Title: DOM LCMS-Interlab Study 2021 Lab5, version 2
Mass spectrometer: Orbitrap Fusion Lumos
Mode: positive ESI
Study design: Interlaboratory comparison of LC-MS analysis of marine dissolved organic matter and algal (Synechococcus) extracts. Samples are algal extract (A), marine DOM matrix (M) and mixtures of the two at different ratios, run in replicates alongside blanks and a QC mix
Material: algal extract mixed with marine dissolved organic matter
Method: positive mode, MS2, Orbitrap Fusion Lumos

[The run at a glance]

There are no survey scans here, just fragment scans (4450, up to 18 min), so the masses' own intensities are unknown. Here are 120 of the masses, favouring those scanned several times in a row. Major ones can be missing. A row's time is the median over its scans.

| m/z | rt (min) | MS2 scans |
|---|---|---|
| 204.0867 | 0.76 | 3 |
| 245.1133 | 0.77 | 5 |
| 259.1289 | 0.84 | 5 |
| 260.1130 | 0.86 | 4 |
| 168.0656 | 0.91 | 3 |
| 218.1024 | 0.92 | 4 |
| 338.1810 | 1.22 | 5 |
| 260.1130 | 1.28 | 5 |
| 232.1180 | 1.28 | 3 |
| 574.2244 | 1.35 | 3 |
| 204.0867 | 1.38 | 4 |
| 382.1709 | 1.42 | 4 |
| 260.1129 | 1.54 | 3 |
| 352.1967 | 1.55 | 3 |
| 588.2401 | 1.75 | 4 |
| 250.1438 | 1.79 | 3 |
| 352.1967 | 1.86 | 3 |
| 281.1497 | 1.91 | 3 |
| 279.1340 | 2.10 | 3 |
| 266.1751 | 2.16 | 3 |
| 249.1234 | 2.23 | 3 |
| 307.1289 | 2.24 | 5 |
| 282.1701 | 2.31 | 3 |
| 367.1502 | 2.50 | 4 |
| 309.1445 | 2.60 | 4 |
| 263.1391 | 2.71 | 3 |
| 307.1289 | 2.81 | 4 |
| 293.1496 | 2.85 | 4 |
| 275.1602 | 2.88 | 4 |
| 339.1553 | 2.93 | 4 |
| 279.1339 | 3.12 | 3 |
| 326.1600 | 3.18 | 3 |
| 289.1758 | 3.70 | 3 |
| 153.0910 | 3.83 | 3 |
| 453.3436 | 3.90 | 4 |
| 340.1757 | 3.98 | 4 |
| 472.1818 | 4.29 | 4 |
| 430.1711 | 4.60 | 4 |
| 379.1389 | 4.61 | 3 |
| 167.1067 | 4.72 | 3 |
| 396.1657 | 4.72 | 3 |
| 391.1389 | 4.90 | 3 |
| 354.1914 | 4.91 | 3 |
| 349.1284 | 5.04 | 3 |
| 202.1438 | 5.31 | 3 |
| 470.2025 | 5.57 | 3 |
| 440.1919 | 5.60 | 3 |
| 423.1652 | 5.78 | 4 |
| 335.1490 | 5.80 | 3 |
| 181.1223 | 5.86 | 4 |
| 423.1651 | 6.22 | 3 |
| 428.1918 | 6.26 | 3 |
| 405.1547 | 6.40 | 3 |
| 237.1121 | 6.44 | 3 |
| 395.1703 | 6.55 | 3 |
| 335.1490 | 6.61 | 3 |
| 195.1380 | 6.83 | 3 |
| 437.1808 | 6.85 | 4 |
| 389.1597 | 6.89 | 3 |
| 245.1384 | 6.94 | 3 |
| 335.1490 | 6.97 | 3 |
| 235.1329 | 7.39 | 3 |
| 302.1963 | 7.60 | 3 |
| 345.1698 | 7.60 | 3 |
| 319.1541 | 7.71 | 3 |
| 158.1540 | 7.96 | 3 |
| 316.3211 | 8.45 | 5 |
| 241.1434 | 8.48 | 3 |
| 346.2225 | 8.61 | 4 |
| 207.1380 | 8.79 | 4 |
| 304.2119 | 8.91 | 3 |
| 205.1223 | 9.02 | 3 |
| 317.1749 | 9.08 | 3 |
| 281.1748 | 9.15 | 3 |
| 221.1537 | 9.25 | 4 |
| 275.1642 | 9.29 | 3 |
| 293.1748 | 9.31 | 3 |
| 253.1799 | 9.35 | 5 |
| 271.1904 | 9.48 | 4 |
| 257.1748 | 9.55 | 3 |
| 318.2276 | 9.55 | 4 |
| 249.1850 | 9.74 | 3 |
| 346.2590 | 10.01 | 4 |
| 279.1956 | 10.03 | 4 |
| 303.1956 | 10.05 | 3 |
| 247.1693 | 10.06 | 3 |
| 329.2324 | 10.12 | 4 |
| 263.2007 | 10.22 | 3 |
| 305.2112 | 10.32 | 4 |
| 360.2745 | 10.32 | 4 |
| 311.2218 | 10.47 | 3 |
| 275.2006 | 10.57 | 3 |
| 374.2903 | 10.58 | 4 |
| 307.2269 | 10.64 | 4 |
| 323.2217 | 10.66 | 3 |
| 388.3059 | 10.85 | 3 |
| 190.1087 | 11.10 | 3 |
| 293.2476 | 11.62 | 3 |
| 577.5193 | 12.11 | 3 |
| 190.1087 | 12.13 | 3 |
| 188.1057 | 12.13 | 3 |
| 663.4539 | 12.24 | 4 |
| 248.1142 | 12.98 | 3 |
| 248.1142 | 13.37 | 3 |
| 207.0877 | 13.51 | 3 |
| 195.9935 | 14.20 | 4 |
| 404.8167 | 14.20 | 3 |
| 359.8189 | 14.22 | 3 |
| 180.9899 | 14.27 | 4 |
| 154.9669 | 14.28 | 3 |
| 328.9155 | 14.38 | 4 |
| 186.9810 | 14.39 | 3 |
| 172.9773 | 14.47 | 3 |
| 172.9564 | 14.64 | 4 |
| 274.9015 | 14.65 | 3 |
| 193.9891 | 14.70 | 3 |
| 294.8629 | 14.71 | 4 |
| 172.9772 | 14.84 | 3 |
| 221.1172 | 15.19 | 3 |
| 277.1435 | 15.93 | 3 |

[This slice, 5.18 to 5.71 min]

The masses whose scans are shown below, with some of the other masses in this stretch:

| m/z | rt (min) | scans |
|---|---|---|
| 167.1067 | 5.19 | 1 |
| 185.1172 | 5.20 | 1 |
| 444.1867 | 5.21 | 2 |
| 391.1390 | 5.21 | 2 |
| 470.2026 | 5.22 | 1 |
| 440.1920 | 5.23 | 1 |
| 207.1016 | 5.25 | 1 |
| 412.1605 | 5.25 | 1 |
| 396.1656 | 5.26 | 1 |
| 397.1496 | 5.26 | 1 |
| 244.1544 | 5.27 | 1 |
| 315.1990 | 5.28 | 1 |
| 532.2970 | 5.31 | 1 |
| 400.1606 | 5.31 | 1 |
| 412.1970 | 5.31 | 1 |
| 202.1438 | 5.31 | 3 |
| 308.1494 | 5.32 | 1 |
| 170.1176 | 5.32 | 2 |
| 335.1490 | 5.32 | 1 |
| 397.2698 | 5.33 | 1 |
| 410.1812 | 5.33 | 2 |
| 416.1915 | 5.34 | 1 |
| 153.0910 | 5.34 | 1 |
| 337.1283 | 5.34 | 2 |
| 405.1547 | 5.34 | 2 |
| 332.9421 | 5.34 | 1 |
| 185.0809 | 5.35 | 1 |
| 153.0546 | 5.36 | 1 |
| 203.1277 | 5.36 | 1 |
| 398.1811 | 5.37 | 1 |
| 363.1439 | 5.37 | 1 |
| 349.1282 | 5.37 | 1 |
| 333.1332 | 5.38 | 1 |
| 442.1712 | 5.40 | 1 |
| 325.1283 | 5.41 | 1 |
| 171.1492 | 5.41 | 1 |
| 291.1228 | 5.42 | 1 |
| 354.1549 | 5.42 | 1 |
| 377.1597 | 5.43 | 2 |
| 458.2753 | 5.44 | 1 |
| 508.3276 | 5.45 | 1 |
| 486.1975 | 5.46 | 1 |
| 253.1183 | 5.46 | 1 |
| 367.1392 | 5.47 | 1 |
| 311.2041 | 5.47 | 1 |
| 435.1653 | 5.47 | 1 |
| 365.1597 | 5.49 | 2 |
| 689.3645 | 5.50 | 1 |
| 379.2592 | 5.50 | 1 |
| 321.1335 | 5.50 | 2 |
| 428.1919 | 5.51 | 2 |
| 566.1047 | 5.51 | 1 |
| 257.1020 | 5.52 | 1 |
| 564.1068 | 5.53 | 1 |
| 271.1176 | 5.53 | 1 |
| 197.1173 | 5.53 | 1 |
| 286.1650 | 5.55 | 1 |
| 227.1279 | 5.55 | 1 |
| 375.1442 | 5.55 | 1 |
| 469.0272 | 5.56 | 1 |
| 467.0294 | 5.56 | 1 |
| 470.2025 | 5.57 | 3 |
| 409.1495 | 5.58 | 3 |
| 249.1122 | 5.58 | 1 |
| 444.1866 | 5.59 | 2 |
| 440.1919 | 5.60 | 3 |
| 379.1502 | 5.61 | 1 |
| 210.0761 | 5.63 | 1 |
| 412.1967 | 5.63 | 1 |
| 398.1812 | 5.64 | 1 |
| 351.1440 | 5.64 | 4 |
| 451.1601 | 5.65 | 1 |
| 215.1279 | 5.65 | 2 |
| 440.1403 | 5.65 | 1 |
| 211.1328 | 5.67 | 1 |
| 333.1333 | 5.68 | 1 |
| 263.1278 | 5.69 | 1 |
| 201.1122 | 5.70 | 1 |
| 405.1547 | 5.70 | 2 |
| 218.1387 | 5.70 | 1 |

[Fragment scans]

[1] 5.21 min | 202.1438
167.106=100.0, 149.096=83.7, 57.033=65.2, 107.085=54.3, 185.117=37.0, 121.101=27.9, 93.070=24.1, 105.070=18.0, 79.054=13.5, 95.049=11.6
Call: Likely formula C10H16O3 ([M+NH4]+, ion C10H20NO3+). Class: Lactones.
Ranked candidates for C10H16O3 [M+NH4]+:
  0.17 CC(=O)CCCCC1CCC(=O)O1 (in silico)
  0.03 CC(=O)CCC1CC(=O)OC1(C)C
  0.03 6,6-dimethyl-5-(2-oxopropyl)oxan-2-one, CC(=O)CC1CCC(=O)OC1(C)C
  0.77 none of these
Peak assignments:
  185.117 C10H17O3+ (NH3 lost)
  167.106 C10H15O2+ (H2O + NH3 lost)
  149.096 C10H13O+ (2 H2O + NH3 lost)
  121.101 C9H13+
  107.085 C8H11+
  105.070 C8H9+
  95.049 C6H7O+
  93.070 C7H9+
  79.054 C6H7+
  57.033 C3H5O+

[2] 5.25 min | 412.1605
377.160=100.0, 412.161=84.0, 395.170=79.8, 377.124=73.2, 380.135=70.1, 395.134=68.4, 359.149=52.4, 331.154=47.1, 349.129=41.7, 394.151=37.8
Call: Best ion formula, uncertain: C19H26NO9+.

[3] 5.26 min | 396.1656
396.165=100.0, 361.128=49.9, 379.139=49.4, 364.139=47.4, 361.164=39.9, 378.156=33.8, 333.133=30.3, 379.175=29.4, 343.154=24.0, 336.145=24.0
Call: The ion is C19H26NO8+.

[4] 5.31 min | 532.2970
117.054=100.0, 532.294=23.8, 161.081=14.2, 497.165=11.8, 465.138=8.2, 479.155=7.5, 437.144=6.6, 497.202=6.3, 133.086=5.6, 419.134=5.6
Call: [M+NH4]+ of C22H42O13; a weak lead is COC(=O)COCCOCCOCCOCCOCCOCCOCCOCCOCC(=O)OC or something close to it.
Ranked candidates for C22H42O13 [M+NH4]+:
  0.16 COC(=O)COCCOCCOCCOCCOCCOCCOCCOCCOCC(=O)OC
  0.07 O=C(O)CCOCCOCCOCCOCCOCCOCCOCCOCCOCCC(=O)O
  0.77 none of these
Peak assignments:
  532.294 C22H46NO13+ (precursor)
  161.081 C7H13O4+
  133.086 C6H13O3+
  117.054 C5H9O3+

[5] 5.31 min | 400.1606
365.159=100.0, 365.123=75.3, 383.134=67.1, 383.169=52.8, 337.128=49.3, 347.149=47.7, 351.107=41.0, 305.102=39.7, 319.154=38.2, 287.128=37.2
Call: The ion is C18H26NO9+.
Peak assignments:
  383.134 C18H23O9+ (NH3 lost)
  365.123 C18H21O8+ (H2O + NH3 lost)
  351.107 C17H19O8+
  337.128 C17H21O7+ (CH5NO2 lost)
  305.102 C16H17O6+
  287.128 C17H19O4+

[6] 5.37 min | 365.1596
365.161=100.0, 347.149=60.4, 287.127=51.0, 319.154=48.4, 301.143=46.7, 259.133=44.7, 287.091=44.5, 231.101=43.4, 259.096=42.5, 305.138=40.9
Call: The ion is C19H25O7+.
Peak assignments:
  365.161 C19H25O7+ (precursor)
  347.149 C19H23O6+ (H2O lost)
  319.154 C18H23O5+ (CH2O2 lost)
  305.138 C17H21O5+ (C2H4O2 lost)
  301.143 C18H21O4+ (CH2O2 + H2O lost)
  287.127 C17H19O4+ (C2H6O3 lost)
  287.091 C16H15O5+
  259.133 C16H19O3+
  259.096 C15H15O4+
  231.101 C14H15O3+

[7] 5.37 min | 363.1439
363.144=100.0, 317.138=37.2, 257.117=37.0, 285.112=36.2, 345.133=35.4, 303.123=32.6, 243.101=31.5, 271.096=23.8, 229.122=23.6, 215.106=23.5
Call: The ion is C19H23O7+.
Peak assignments:
  363.144 C19H23O7+ (precursor)
  345.133 C19H21O6+ (H2O lost)
  317.138 C18H21O5+ (CH2O2 lost)
  303.123 C17H19O5+ (C2H4O2 lost)
  285.112 C17H17O4+ (C2H6O3 lost)
  271.096 C16H15O4+ (C3H8O3 lost)
  257.117 C16H17O3+
  243.101 C15H15O3+
  229.122 C15H17O2+
  215.106 C14H15O2+

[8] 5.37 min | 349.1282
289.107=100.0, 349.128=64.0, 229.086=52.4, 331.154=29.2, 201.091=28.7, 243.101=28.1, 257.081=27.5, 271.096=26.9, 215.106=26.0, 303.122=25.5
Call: The ion is C18H21O7+.
Peak assignments:
  349.128 C18H21O7+ (precursor)
  303.122 C17H19O5+ (CH2O2 lost)
  289.107 C16H17O5+ (C2H4O2 lost)
  271.096 C16H15O4+ (C2H6O3 lost)
  257.081 C15H13O4+ (C3H8O3 lost)
  243.101 C15H15O3+
  229.086 C14H13O3+
  215.106 C14H15O2+
  201.091 C13H13O2+

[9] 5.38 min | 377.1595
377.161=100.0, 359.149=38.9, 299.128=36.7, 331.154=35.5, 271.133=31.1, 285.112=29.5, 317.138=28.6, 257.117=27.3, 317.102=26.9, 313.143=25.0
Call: The ion is C20H25O7+.
Peak assignments:
  377.161 C20H25O7+ (precursor)
  359.149 C20H23O6+ (H2O lost)
  331.154 C19H23O5+ (CH2O2 lost)
  317.138 C18H21O5+ (C2H4O2 lost)
  317.102 C17H17O6+ (C3H8O lost)
  313.143 C19H21O4+ (CH2O2 + H2O lost)
  299.128 C18H19O4+ (C2H6O3 lost)
  285.112 C17H17O4+ (C3H8O3 lost)
  271.133 C17H19O3+
  257.117 C16H17O3+

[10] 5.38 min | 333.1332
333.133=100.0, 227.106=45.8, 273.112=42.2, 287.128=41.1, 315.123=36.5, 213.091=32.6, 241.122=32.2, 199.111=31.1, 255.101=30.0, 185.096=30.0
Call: The ion is C18H21O6+.
Peak assignments:
  333.133 C18H21O6+ (precursor)
  315.123 C18H19O5+ (H2O lost)
  287.128 C17H19O4+ (CH2O2 lost)
  273.112 C16H17O4+ (C2H4O2 lost)
  255.101 C16H15O3+ (C2H6O3 lost)
  241.122 C16H17O2+ (C2H4O4 lost)
  227.106 C15H15O2+
  213.091 C14H13O2+
  199.111 C14H15O+
  185.096 C13H13O+

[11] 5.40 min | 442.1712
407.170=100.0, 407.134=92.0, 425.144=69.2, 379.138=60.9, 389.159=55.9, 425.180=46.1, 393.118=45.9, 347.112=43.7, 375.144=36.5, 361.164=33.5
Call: The ion is C20H28NO10+.
Peak assignments:
  425.144 C20H25O10+ (NH3 lost)
  407.134 C20H23O9+ (H2O + NH3 lost)
  393.118 C19H21O9+
  379.138 C19H23O8+ (CH5NO2 lost)
  347.112 C18H19O7+

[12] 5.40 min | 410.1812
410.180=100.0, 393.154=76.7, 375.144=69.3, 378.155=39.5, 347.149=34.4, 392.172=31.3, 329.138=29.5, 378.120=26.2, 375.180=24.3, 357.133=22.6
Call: The ion is C20H28NO8+.
Peak assignments:
  410.180 C20H28NO8+ (precursor)
  393.154 C20H25O8+ (NH3 lost)
  378.155 C19H24NO7+ (CH4O lost)
  375.144 C20H23O7+ (H2O + NH3 lost)
  357.133 C20H21O6+ (2 H2O + NH3 lost)
  347.149 C19H23O6+ (CH5NO2 lost)
  329.138 C19H21O5+

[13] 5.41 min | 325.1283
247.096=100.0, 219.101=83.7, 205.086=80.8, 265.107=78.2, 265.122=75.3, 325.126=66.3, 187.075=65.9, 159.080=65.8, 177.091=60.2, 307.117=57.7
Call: Likely formula C16H20O7 ([M+H]+, ion C16H21O7+).
Peak assignments:
  325.126 C16H21O7+ (precursor)
  307.117 C16H19O6+ (H2O lost)
  265.107 C14H17O5+ (C2H4O2 lost)
  247.096 C14H15O4+ (C2H6O3 lost)
  219.101 C13H15O3+
  205.086 C12H13O3+
  187.075 C12H11O2+
  177.091 C11H13O2+
  159.080 C11H11O+

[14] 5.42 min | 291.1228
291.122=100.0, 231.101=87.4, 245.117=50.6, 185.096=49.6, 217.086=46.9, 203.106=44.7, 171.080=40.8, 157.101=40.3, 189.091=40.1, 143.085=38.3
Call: The ion is C16H19O5+.
Peak assignments:
  291.122 C16H19O5+ (precursor)
  245.117 C15H17O3+ (CH2O2 lost)
  231.101 C14H15O3+ (C2H4O2 lost)
  217.086 C13H13O3+ (C3H6O2 lost)
  203.106 C13H15O2+ (C3H4O3 lost)
  189.091 C12H13O2+
  185.096 C13H13O+
  171.080 C12H11O+
  157.101 C12H13+
  143.085 C11H11+

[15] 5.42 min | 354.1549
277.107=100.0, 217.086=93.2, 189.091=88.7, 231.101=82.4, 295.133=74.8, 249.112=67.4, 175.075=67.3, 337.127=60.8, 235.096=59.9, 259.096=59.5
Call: Likely formula C17H20O7 ([M+NH4]+, ion C17H24NO7+).
Peak assignments:
  337.127 C17H21O7+ (NH3 lost)
  277.107 C15H17O5+ (C2H7NO2 lost)
  259.096 C15H15O4+
  249.112 C14H17O4+
  235.096 C13H15O4+
  231.101 C14H15O3+
  217.086 C13H13O3+
  189.091 C12H13O2+
  175.075 C11H11O2+

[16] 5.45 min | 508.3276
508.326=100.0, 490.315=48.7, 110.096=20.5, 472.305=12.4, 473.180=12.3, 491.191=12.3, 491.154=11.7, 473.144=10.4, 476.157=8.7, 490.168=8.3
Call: Best ion formula, uncertain: C28H46NO7+.
Peak assignments:
  508.326 C28H46NO7+ (precursor)
  490.315 C28H44NO6+ (H2O lost)
  472.305 C28H42NO5+ (2 H2O lost)
  110.096 C7H12N+

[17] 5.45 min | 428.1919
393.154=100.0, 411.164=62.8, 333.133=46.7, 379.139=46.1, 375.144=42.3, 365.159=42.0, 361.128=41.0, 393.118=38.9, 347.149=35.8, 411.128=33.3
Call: The ion is C20H30NO9+.
Peak assignments:
  411.164 C20H27O9+ (NH3 lost)
  393.154 C20H25O8+ (H2O + NH3 lost)
  379.139 C19H23O8+
  375.144 C20H23O7+ (2 H2O + NH3 lost)
  365.159 C19H25O7+ (CH5NO2 lost)
  361.128 C19H21O7+
  347.149 C19H23O6+
  333.133 C18H21O6+

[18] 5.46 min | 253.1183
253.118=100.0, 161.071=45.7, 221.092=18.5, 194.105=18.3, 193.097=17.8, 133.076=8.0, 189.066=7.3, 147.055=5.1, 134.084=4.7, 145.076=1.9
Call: The ion is C12H17N2O4+.
Peak assignments:
  253.118 C12H17N2O4+ (precursor)
  221.092 C11H13N2O3+ (CH4O lost)
  194.105 C10H14N2O2+•
  193.097 C10H13N2O2+ (C2H4O2 lost)
  189.066 C10H9N2O2+
  161.071 C9H9N2O+ (C3H8O3 lost)
  147.055 C8H7N2O+
  145.076 C9H9N2+
  134.084 C8H10N2+•
  133.076 C8H9N2+

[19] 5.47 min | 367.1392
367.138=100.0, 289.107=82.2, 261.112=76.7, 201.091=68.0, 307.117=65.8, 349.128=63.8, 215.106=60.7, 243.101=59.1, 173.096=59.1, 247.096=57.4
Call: The ion is C18H23O8+.
Peak assignments:
  367.138 C18H23O8+ (precursor)
  349.128 C18H21O7+ (H2O lost)
  307.117 C16H19O6+ (C2H4O2 lost)
  289.107 C16H17O5+ (C2H6O3 lost)
  261.112 C15H17O4+
  247.096 C14H15O4+
  243.101 C15H15O3+
  215.106 C14H15O2+
  201.091 C13H13O2+
  173.096 C12H13O+

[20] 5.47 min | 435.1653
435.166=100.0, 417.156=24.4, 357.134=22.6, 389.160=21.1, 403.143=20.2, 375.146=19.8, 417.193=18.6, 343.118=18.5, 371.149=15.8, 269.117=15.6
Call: The ion is C22H27O9+.
Peak assignments:
  435.166 C22H27O9+ (precursor)
  389.160 C21H25O7+ (CH2O2 lost)
  371.149 C21H23O6+ (CH2O2 + H2O lost)
  269.117 C17H17O3+

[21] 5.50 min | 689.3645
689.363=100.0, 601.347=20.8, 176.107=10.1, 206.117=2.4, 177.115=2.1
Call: Ranked ion formulas (unconfirmed): C36H53N2O11+ 0.25.

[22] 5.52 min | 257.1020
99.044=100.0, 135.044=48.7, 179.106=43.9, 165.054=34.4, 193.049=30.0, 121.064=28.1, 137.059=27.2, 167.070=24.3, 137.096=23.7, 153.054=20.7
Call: Likely formula C12H16O6 ([M+H]+, ion C12H17O6+).
Peak assignments:
  193.049 C10H9O4+
  179.106 C11H15O2+ (CH2O4 lost)
  167.070 C9H11O3+ (C3H6O3 lost)
  165.054 C9H9O3+ (C3H8O3 lost)
  153.054 C8H9O3+
  137.096 C9H13O+
  137.059 C8H9O2+
  135.044 C8H7O2+
  121.064 C8H9O+
  99.044 C5H7O2+

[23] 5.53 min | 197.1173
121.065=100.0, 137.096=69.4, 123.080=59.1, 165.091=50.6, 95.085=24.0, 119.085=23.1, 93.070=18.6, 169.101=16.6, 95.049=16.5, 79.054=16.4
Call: The ion is C11H17O3+.
Peak assignments:
  165.091 C10H13O2+ (CH4O lost)
  137.096 C9H13O+ (C2H4O2 lost)
  123.080 C8H11O+ (C3H6O2 lost)
  121.065 C8H9O+ (C3H8O2 lost)
  119.085 C9H11+ (C2H6O3 lost)
  95.085 C7H11+
  95.049 C6H7O+
  93.070 C7H9+
  79.054 C6H7+

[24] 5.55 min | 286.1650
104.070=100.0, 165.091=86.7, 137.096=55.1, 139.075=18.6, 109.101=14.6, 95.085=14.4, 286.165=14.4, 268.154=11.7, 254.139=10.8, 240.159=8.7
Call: The ion is C14H24NO5+.
Peak assignments:
  286.165 C14H24NO5+ (precursor)
  268.154 C14H22NO4+ (H2O lost)
  254.139 C13H20NO4+ (CH4O lost)
  240.159 C13H22NO3+ (CH2O2 lost)
  165.091 C10H13O2+
  139.075 C8H11O2+
  137.096 C9H13O+
  109.101 C8H13+
  104.070 C4H10NO2+
  95.085 C7H11+

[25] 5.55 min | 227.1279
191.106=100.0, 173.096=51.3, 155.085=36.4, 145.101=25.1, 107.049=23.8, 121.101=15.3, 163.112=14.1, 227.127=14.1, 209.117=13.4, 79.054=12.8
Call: Likely formula C12H18O4 ([M+H]+, ion C12H19O4+).
Peak assignments:
  227.127 C12H19O4+ (precursor)
  209.117 C12H17O3+ (H2O lost)
  191.106 C12H15O2+ (2 H2O lost)
  173.096 C12H13O+ (3 H2O lost)
  163.112 C11H15O+ (CH2O2 + H2O lost)
  155.085 C12H11+
  145.101 C11H13+
  121.101 C9H13+
  107.049 C7H7O+
  79.054 C6H7+

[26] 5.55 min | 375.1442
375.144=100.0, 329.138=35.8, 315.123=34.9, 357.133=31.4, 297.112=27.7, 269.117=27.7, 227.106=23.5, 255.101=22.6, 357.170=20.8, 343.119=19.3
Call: The ion is C20H23O7+.
Peak assignments:
  375.144 C20H23O7+ (precursor)
  357.133 C20H21O6+ (H2O lost)
  329.138 C19H21O5+ (CH2O2 lost)
  315.123 C18H19O5+ (C2H4O2 lost)
  297.112 C18H17O4+ (C2H6O3 lost)
  269.117 C17H17O3+
  255.101 C16H15O3+
  227.106 C15H15O2+

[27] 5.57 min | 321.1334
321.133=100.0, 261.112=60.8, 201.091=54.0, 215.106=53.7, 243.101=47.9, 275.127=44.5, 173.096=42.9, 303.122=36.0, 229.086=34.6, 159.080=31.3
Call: The ion is C17H21O6+.
Peak assignments:
  321.133 C17H21O6+ (precursor)
  303.122 C17H19O5+ (H2O lost)
  275.127 C16H19O4+ (CH2O2 lost)
  261.112 C15H17O4+ (C2H4O2 lost)
  243.101 C15H15O3+ (C2H6O3 lost)
  229.086 C14H13O3+ (C3H8O3 lost)
  215.106 C14H15O2+
  201.091 C13H13O2+
  173.096 C12H13O+
  159.080 C11H11O+

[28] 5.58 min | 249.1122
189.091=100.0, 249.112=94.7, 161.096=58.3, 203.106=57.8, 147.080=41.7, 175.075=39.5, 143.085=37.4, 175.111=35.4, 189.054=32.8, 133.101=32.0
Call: The ion is C14H17O4+.
Peak assignments:
  249.112 C14H17O4+ (precursor)
  203.106 C13H15O2+ (CH2O2 lost)
  189.091 C12H13O2+ (C2H4O2 lost)
  189.054 C11H9O3+ (C3H8O lost)
  175.111 C12H15O+ (C2H2O3 lost)
  175.075 C11H11O2+ (C3H6O2 lost)
  161.096 C11H13O+ (C3H4O3 lost)
  147.080 C10H11O+
  143.085 C11H11+
  133.101 C10H13+

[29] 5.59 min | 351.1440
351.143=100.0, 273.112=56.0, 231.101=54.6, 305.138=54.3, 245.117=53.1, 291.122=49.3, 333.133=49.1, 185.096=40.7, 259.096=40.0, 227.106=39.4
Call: The ion is C18H23O7+.
Peak assignments:
  351.143 C18H23O7+ (precursor)
  333.133 C18H21O6+ (H2O lost)
  305.138 C17H21O5+ (CH2O2 lost)
  291.122 C16H19O5+ (C2H4O2 lost)
  273.112 C16H17O4+ (C2H6O3 lost)
  259.096 C15H15O4+ (C3H8O3 lost)
  245.117 C15H17O3+
  231.101 C14H15O3+
  227.106 C15H15O2+
  185.096 C13H13O+

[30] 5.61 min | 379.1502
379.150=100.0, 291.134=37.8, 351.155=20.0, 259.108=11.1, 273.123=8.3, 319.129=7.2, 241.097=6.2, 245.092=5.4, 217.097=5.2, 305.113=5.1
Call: Best ion formula, uncertain: C18H23N2O7+.
Peak assignments:
  379.150 C18H23N2O7+ (precursor)
  351.155 C17H23N2O6+ (CO lost)
  319.129 C16H19N2O5+ (C2H4O2 lost)
  305.113 C15H17N2O5+ (C3H6O2 lost)
  291.134 C15H19N2O4+ (C3H4O3 lost)
  273.123 C15H17N2O3+
  259.108 C14H15N2O3+
  245.092 C13H13N2O3+
  241.097 C14H13N2O2+
  217.097 C12H13N2O2+

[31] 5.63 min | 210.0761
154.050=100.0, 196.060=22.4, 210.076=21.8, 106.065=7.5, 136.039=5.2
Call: The ion is C10H12NO4+.
Peak assignments:
  210.076 C10H12NO4+ (precursor)
  196.060 C9H10NO4+ (CH2 lost)
  154.050 C7H8NO3+ (C3H4O lost)
  136.039 C7H6NO2+ (C3H6O2 lost)
  106.065 C7H8N+

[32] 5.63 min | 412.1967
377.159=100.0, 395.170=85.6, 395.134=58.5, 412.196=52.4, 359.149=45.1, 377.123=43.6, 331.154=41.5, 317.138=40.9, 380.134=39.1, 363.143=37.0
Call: The ion is C20H30NO8+.
Peak assignments:
  412.196 C20H30NO8+ (precursor)
  395.170 C20H27O8+ (NH3 lost)
  377.159 C20H25O7+ (H2O + NH3 lost)
  363.143 C19H23O7+
  359.149 C20H23O6+ (2 H2O + NH3 lost)
  331.154 C19H23O5+
  317.138 C18H21O5+

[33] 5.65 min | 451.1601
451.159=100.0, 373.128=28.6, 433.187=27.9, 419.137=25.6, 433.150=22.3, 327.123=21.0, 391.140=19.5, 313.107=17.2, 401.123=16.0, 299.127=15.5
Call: The ion is C22H27O10+.
Peak assignments:
  451.159 C22H27O10+ (precursor)
  401.123 C21H21O8+
  373.128 C20H21O7+ (C2H6O3 lost)
  327.123 C19H19O5+
  313.107 C18H17O5+
  299.127 C18H19O4+

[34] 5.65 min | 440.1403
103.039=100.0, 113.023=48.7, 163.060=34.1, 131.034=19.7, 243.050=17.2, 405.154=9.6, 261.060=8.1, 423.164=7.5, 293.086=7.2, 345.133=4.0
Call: Likely formula C16H22O13 ([M+NH4]+, ion C16H26NO13+).
Peak assignments:
  293.086 C11H17O9+
  261.060 C10H13O8+
  243.050 C10H11O7+
  163.060 C6H11O5+
  131.034 C5H7O4+
  113.023 C5H5O3+
  103.039 C4H7O3+

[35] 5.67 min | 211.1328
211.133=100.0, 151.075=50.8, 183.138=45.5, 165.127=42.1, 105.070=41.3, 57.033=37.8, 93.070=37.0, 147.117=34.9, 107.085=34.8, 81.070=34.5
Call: The ion is C12H19O3+.
Peak assignments:
  211.133 C12H19O3+ (precursor)
  183.138 C11H19O2+ (CO lost)
  165.127 C11H17O+ (CH2O2 lost)
  151.075 C9H11O2+ (C3H8O lost)
  147.117 C11H15+ (CH2O2 + H2O lost)
  107.085 C8H11+
  105.070 C8H9+
  93.070 C7H9+
  81.070 C6H9+
  57.033 C3H5O+

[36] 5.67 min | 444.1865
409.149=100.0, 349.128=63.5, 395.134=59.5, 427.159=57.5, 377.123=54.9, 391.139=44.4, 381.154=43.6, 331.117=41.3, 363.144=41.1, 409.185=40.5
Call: Likely formula C20H26O10 ([M+NH4]+, ion C20H30NO10+).
Peak assignments:
  427.159 C20H27O10+ (NH3 lost)
  409.149 C20H25O9+ (H2O + NH3 lost)
  395.134 C19H23O9+
  391.139 C20H23O8+ (2 H2O + NH3 lost)
  381.154 C19H25O8+ (CH5NO2 lost)
  377.123 C19H21O8+
  363.144 C19H23O7+
  349.128 C18H21O7+
  331.117 C18H19O6+

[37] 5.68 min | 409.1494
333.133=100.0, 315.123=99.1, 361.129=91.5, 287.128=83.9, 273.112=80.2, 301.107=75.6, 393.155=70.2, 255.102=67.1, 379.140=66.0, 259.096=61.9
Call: Comes out with scan 36, and the two masses fit one molecule, C20H26O10, as [M+NH4]+ there and [M+H-H2O]+ here. So this ion is probably C20H25O9+.
Peak assignments:
  333.133 C18H21O6+ (C2H4O3 lost)
  315.123 C18H19O5+ (C2H6O4 lost)
  301.107 C17H17O5+
  287.128 C17H19O4+
  273.112 C16H17O4+
  259.096 C15H15O4+
  255.102 C16H15O3+

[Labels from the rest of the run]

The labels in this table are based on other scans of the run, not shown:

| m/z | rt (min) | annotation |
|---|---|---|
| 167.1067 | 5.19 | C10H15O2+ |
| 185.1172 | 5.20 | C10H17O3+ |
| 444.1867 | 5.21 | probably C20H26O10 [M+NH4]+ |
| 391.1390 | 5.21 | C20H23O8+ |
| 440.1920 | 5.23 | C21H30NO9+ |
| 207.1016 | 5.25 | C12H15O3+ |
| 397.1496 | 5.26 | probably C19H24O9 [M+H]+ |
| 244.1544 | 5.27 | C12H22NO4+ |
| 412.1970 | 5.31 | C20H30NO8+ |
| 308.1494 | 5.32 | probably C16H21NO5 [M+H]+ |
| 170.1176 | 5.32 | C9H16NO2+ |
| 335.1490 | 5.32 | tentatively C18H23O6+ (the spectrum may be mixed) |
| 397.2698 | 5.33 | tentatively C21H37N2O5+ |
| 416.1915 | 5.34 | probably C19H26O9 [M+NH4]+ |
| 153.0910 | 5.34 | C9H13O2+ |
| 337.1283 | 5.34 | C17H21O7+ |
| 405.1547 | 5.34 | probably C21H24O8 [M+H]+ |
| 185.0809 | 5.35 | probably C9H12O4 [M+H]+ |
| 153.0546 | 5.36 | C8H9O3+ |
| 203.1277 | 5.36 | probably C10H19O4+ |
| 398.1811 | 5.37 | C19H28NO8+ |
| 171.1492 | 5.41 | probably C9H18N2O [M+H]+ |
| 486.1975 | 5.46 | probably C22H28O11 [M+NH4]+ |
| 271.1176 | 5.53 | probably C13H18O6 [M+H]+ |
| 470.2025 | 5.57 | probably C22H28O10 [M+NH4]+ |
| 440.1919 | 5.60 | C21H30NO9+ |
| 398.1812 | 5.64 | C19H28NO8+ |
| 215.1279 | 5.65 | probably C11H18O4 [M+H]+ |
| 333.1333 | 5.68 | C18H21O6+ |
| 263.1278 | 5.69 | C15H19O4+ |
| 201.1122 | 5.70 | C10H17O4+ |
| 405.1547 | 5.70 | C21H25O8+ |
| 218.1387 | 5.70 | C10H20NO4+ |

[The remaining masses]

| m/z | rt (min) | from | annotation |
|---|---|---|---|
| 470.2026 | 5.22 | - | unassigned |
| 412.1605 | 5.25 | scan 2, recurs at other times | tentatively C19H26NO9+ (perhaps background, or a peak's tail) |
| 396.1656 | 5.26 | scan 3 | probably C19H26NO8+ |
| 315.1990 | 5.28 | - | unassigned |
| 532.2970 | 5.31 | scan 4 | tentatively COC(=O)COCCOCCOCCOCCOCCOCCOCCOCCOCC(=O)OC or an isomer, C22H42O13 [M+NH4]+, usually a lab contaminant |
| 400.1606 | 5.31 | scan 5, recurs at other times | C18H26NO9+ (perhaps background, or a peak's tail) |
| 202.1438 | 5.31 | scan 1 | probably C10H16O3 [M+NH4]+ |
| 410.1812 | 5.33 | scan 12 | C20H28NO8+ |
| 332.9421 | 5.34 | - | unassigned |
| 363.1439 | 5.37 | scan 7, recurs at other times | C19H23O7+ (perhaps background, or a peak's tail) |
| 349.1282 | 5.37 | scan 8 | C18H21O7+ |
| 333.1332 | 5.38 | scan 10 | C18H21O6+ |
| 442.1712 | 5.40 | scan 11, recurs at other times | C20H28NO10+ (perhaps background, or a peak's tail) |
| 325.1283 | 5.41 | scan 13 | probably C16H20O7 [M+H]+ |
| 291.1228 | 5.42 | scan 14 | C16H19O5+ |
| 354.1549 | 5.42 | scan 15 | probably C17H20O7 [M+NH4]+ |
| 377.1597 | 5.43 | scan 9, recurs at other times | C20H25O7+ (perhaps background, or a peak's tail) |
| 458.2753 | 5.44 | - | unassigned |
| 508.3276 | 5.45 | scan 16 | tentatively C28H46NO7+ |
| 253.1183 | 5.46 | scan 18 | C12H17N2O4+ |
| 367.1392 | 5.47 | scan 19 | C18H23O8+ |
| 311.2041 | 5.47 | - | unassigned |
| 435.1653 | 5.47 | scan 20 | C22H27O9+ |
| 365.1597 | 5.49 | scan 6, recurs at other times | C19H25O7+ (perhaps background, or a peak's tail) |
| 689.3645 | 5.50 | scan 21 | unassigned |
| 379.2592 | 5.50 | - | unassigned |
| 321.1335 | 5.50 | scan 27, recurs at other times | C17H21O6+ (perhaps background, or a peak's tail) |
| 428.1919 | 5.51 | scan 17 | C20H30NO9+ |
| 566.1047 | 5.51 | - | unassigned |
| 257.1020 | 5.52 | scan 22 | probably C12H16O6 [M+H]+ |
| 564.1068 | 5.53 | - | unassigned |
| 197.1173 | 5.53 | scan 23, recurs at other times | C11H17O3+ (perhaps background, or a peak's tail) |
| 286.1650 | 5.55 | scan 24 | C14H24NO5+ |
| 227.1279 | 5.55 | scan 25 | probably C12H18O4 [M+H]+ |
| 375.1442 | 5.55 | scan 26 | C20H23O7+ |
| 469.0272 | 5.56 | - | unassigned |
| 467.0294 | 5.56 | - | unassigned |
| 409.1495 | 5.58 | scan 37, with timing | probably [M+H-H2O]+ of the molecule that gives 444.1866 (C20H26O10) |
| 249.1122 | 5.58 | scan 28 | C14H17O4+ |
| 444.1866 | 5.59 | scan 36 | probably C20H26O10 [M+NH4]+ |
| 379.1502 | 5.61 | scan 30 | tentatively C18H23N2O7+ |
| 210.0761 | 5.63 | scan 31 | C10H12NO4+ |
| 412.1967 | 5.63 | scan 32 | C20H30NO8+ |
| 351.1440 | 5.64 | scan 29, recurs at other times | C18H23O7+ (perhaps background, or a peak's tail) |
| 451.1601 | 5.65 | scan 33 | C22H27O10+ |
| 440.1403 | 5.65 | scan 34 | probably C16H22O13 [M+NH4]+ |
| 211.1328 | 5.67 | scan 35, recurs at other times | C12H19O3+ (perhaps background, or a peak's tail) |

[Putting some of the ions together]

- At 5.59 min, 2 masses probably come from one molecule, C20H26O10: 444.1866 [M+NH4]+ and 409.1495 [M+H-H2O]+.